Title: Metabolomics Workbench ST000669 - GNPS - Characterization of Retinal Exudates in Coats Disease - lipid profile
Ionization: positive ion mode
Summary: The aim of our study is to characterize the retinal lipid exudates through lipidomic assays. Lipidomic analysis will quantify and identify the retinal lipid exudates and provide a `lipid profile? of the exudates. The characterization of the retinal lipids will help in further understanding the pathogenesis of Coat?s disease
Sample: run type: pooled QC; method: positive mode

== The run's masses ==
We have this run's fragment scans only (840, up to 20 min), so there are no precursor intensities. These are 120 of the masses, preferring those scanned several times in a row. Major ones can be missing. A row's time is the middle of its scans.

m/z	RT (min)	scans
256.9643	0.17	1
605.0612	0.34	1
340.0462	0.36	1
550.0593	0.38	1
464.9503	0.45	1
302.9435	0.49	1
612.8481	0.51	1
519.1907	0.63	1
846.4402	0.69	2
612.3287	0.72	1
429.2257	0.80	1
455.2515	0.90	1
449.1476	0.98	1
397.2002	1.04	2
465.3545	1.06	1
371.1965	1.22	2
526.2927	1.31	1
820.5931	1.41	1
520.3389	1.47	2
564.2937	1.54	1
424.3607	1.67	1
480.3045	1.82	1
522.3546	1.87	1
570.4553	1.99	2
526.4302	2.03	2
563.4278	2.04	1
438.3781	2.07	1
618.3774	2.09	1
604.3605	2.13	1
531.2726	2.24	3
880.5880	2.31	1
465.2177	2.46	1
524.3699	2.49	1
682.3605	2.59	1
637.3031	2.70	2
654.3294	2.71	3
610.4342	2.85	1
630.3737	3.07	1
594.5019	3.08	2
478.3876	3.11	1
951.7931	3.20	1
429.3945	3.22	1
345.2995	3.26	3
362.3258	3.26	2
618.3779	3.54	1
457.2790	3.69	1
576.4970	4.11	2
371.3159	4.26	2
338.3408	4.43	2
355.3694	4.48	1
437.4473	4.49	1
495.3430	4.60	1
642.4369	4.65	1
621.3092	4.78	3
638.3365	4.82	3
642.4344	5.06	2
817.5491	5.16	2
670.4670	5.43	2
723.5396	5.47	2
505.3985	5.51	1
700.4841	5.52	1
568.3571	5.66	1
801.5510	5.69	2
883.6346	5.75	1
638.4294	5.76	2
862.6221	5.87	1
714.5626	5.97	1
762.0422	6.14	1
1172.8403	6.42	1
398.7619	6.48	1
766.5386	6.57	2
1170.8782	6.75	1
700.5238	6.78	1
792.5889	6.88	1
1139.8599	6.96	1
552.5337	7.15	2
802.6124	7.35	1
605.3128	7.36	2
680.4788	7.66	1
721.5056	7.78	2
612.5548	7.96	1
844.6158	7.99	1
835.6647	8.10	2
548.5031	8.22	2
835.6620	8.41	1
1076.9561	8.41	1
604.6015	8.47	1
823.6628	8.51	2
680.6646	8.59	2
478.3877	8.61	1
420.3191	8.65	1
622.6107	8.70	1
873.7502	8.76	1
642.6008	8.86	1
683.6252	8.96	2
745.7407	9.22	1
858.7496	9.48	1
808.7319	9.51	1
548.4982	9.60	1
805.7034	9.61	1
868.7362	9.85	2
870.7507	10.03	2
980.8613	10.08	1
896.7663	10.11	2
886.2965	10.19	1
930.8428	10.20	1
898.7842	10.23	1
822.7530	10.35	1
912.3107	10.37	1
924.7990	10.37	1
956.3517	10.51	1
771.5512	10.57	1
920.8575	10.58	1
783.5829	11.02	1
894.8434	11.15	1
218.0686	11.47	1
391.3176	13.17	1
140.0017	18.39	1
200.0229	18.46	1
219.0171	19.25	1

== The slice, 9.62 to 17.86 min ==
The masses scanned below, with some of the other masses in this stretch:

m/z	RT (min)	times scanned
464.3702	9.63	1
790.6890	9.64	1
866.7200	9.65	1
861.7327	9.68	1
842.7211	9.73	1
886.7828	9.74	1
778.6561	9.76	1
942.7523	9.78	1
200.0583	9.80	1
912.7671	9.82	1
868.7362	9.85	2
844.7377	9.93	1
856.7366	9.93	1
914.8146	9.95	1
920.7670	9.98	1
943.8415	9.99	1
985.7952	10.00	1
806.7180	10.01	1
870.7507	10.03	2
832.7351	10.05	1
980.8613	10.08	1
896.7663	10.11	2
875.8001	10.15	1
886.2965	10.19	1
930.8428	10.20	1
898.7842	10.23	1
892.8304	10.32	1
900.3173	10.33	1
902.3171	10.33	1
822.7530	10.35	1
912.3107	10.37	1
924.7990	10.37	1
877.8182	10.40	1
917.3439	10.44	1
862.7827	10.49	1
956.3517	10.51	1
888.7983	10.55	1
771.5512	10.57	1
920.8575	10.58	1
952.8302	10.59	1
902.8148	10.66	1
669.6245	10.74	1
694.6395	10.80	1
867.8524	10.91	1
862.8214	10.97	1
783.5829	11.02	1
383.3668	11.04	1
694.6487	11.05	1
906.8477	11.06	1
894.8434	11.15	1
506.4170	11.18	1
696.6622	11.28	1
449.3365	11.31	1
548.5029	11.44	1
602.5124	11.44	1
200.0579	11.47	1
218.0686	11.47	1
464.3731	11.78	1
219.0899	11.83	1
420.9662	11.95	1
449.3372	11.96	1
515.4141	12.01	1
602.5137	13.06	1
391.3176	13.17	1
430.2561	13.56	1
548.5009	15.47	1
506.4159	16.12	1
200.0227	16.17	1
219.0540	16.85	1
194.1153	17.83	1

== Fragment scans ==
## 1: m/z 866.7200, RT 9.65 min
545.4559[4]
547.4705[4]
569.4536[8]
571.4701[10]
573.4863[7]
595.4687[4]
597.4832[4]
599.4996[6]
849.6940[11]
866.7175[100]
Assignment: Assigned ions: 849.6940 C55H93O6+, 571.4701 C37H63O4+. Lipid: TG 52:7 (C55H92O6, [M+NH4]+).

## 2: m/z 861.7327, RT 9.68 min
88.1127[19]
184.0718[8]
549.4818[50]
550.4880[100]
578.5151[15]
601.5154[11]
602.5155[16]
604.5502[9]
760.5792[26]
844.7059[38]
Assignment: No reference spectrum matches. Formula: undetermined. Mass differences fit NH3 to 844.7059. Low-mass fragments fit 88.1127 C5H14N+.

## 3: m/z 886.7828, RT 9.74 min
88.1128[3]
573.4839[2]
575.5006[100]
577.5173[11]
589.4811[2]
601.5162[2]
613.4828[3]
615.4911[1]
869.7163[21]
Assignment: Assigned product ions: 577.5173 C37H69O4+, 575.5006 C37H67O4+. Ion C56H104NO6+, likely [M+NH4]+ of C56H100O6; structure open. Class: Glycerolipids.

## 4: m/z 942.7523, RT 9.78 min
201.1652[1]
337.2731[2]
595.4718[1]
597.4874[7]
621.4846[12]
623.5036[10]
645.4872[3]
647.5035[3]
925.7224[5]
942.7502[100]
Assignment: Fragments: 623.5036 C41H67O4+, 621.4846 C41H65O4+, 597.4874 C39H65O4+. Lipid: TG 58:11 (C61H96O6, [M+NH4]+).

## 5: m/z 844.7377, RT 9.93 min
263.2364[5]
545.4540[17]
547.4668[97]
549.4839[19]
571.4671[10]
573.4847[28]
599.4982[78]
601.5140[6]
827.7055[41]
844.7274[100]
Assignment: Fragment formulas: 573.4847 C37H65O4+, 549.4839 C35H65O4+. Ion formula C53H98NO6+; adduct and structure open.

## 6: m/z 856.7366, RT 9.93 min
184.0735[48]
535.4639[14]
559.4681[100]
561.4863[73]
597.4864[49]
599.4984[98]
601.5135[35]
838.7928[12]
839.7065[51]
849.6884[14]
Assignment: Peaks explained: 839.7065 C54H95O6+, 597.4864 C39H65O4+, 561.4863 C36H65O4+, 559.4681 C36H63O4+. triacylglycerol; TG 51:5; C54H94O6; [M+NH4]+. Only the total of carbons and double bonds is known.

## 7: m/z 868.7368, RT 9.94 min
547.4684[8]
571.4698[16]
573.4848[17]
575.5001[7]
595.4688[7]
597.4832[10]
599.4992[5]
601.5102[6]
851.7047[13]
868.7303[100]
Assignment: Fragments: 597.4832 C39H65O4+, 595.4688 C39H63O4+, 575.5001 C37H67O4+, 573.4848 C37H65O4+, 571.4698 C37H63O4+, 547.4684 C35H63O4+. Precursor ion composition C55H98NO6+; no structure assigned.

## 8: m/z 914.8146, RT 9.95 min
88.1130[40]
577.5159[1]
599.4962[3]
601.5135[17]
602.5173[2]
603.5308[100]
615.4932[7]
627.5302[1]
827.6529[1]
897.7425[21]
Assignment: Ion formula C58H108NO6+; adduct and structure open. Class: Glycerolipids.

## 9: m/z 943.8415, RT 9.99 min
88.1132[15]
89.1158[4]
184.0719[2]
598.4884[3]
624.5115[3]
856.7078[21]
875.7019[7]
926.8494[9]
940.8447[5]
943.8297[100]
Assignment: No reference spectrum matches. Formula: undetermined. Low-mass fragments fit 88.1132 C5H14N+.

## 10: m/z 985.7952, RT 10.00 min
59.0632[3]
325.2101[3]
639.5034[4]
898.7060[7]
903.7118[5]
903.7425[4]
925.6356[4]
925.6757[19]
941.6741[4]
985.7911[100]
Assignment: Best ion formula, uncertain: C63H105N2O6+. Another ion of the same compound would help confirm this.

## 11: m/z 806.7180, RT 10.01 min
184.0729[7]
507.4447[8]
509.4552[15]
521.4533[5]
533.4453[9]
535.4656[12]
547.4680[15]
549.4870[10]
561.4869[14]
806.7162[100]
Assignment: Peaks explained: 561.4869 C36H65O4+, 547.4680 C35H63O4+, 509.4552 C32H61O4+. Formula only (level 4): ion C50H96NO6+; adduct uncertain.

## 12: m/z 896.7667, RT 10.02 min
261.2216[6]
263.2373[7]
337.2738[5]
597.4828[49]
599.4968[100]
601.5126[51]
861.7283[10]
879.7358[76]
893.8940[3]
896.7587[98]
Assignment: The ion is best explained as C57H102NO6+.

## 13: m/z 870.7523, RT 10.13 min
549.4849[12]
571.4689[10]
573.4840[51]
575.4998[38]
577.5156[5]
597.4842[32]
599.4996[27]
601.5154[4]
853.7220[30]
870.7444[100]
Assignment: Assigned product ions: 853.7220 C55H97O6+, 599.4996 C39H67O4+, 597.4842 C39H65O4+, 575.4998 C37H67O4+, 573.4840 C37H65O4+, 549.4849 C35H65O4+. Lipid: TG 52:5 (C55H96O6, [M+NH4]+).

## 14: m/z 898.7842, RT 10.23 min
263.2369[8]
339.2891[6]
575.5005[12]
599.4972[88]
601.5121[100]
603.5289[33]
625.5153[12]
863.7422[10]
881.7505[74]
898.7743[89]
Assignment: Fragment formulas: 863.7422 C57H99O5+, 625.5153 C41H69O4+, 575.5005 C37H67O4+. Formula only (level 4): ion C57H104NO6+; adduct uncertain.

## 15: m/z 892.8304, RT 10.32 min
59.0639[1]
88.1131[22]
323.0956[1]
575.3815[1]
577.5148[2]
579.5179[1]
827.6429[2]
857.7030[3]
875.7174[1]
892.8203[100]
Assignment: Ion formula C56H110NO6+; adduct and structure open. Class: Glycerolipids.

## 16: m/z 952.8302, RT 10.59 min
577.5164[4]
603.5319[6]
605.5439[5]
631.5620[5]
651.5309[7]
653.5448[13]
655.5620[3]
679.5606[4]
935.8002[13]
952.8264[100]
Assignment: Peaks explained: 935.8002 C61H107O6+, 651.5309 C43H71O4+, 603.5319 C39H71O4+. Level 3: TG 58:6 | C61H106O6 | [M+NH4]+.

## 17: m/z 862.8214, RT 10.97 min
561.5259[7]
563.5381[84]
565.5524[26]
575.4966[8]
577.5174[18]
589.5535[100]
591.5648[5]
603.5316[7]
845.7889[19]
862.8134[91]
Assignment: Peaks explained: 589.5535 C39H73O3+, 577.5174 C37H69O4+, 563.5381 C37H71O3+. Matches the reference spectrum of TG O-52:2: C55H104O5, ion [M+NH4]+. Sum composition; the individual chains are not resolved. (ether triacylglycerol)

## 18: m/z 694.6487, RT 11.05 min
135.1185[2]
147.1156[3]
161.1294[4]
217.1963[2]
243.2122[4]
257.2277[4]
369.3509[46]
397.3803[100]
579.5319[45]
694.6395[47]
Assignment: Assigned product ions: 397.3803 C29H49+, 369.3509 C27H45+, 257.2277 C19H29+. SE 29:1/18:2, CCCCCC=CCC=CCCCCCCCC(=O)OC1CCC2(C)C(=CCC3C2CCC2(C)C(C(C)CCC(CC)C(C)C)CCC32)C1 or a close isomer (C47H80O2, [M+NH4]+). Class: Steroids and steroid derivatives.
Possible structures for C47H80O2 [M+NH4]+ (probability): SE 29:1/18:2, CCCCCC=CCC=CCCCCCCCC(=O)OC1CCC2(C)C(=CCC3C2CCC2(C)C(C(C)CCC(CC)C(C)C)CCC32)C1: 46%; CCCCCC1CC1CC1CC1CCCCCCCC(=O)OC1CCC2(C)C(=CCC3C2CCC2(C)C(C(C)CCCC(C)C)CCC32)C1: 9%; other: 45%

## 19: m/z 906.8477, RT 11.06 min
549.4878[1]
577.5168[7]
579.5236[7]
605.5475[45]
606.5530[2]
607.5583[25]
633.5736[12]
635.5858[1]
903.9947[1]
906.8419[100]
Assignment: Fragment formulas: 605.5475 C39H73O4+, 577.5168 C37H69O4+. Ion formula C57H112NO6+; adduct and structure open. Class: Glycerolipids.

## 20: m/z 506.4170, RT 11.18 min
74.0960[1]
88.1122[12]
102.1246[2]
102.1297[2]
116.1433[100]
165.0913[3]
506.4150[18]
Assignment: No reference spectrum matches. Ranked ion formulas (unconfirmed): C31H56NO4+, score 0.47. Low-mass fragments fit 116.1433 C7H18N+, 88.1122 C5H14N+.

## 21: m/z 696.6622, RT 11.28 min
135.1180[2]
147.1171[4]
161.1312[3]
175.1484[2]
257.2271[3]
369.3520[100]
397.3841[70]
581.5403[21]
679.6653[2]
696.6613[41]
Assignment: cholesteryl ester; CE 20:1; C47H82O2; [M+NH4]+.

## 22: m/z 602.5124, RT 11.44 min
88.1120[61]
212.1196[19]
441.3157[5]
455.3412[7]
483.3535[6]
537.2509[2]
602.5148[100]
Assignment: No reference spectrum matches. Ranked ion formulas (unconfirmed): C38H68NO4+, score 0.19. Low-mass fragments fit 88.1120 C5H14N+.

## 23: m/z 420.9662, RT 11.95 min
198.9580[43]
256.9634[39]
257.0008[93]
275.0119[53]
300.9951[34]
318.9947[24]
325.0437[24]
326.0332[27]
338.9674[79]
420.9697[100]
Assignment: Likely inorganic or metal-containing ion.

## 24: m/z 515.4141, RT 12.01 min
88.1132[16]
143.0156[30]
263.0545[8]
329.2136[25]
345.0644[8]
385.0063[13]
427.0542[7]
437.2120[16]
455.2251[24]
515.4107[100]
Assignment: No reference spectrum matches. Formula: undetermined. Low-mass fragments fit 88.1132 C5H14N+.

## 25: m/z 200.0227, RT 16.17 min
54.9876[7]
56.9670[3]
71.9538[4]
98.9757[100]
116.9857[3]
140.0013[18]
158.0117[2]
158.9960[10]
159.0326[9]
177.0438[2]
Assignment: Likely calcium adduct ion: CaC6H10NO4+.

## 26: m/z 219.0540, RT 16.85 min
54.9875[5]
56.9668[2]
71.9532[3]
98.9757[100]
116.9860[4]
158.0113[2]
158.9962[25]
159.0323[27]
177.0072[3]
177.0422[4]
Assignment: Likely metal adduct ion.

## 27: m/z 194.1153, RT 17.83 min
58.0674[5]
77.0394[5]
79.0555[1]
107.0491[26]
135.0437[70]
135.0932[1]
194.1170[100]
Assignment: Assigned product ions: 135.0437 C8H7O2+, 107.0491 C7H7O+, 77.0394 C6H5+. Ion formula C11H16NO2+; adduct and structure open.

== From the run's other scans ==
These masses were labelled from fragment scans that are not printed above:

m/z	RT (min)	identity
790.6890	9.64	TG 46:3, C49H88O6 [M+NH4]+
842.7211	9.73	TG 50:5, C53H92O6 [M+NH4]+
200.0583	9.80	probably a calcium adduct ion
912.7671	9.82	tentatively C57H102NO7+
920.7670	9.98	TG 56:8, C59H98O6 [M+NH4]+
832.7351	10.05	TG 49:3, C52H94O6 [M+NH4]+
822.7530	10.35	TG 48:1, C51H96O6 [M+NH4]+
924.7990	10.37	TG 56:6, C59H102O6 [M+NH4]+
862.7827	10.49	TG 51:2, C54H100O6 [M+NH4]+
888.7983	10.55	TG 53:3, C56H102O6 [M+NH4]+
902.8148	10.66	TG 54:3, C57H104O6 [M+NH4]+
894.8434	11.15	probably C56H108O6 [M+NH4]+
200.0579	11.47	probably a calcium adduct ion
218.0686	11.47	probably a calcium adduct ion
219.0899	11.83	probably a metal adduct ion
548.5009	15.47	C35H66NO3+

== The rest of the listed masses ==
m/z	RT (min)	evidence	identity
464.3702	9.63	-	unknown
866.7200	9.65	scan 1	TG 52:7, C55H92O6 [M+NH4]+
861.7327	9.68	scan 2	unknown
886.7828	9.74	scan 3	probably C56H100O6 [M+NH4]+
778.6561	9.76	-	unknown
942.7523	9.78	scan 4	TG 58:11, C61H96O6 [M+NH4]+
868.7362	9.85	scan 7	C55H98NO6+
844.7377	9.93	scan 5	probably C53H98NO6+
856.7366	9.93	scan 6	TG 51:5, C54H94O6 [M+NH4]+
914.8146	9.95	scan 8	C58H108NO6+
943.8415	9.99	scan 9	unknown
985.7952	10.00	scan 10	tentatively C63H105N2O6+
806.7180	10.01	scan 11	C50H96NO6+
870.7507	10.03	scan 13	TG 52:5, C55H96O6 [M+NH4]+
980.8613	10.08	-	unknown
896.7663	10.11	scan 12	C57H102NO6+
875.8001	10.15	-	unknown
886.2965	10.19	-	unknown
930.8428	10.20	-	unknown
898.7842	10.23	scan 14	C57H104NO6+
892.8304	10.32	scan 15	C56H110NO6+
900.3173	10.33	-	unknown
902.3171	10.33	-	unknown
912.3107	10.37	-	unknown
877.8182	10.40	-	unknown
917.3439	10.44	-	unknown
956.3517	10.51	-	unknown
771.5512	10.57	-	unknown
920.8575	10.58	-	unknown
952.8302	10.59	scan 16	TG 58:6, C61H106O6 [M+NH4]+
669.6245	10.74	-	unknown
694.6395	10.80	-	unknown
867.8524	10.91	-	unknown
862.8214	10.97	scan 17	putatively TG O-52:2, C55H104O5 [M+NH4]+
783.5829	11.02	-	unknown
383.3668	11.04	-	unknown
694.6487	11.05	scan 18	SE 29:1/18:2 or an isomer, C47H80O2 [M+NH4]+
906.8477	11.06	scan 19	C57H112NO6+
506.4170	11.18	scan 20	unknown
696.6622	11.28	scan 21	CE 20:1, C47H82O2 [M+NH4]+
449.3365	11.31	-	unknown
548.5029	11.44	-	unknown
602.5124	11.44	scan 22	unknown
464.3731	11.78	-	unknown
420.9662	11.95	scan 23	probably an inorganic or metal-containing ion
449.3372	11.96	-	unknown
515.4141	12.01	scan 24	unknown
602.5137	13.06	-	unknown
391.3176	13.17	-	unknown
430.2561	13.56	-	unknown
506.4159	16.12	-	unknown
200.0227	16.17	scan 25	probably a calcium adduct ion
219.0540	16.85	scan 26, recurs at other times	probably a metal adduct ion (perhaps background, or a peak's tail)
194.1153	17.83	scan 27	C11H16NO2+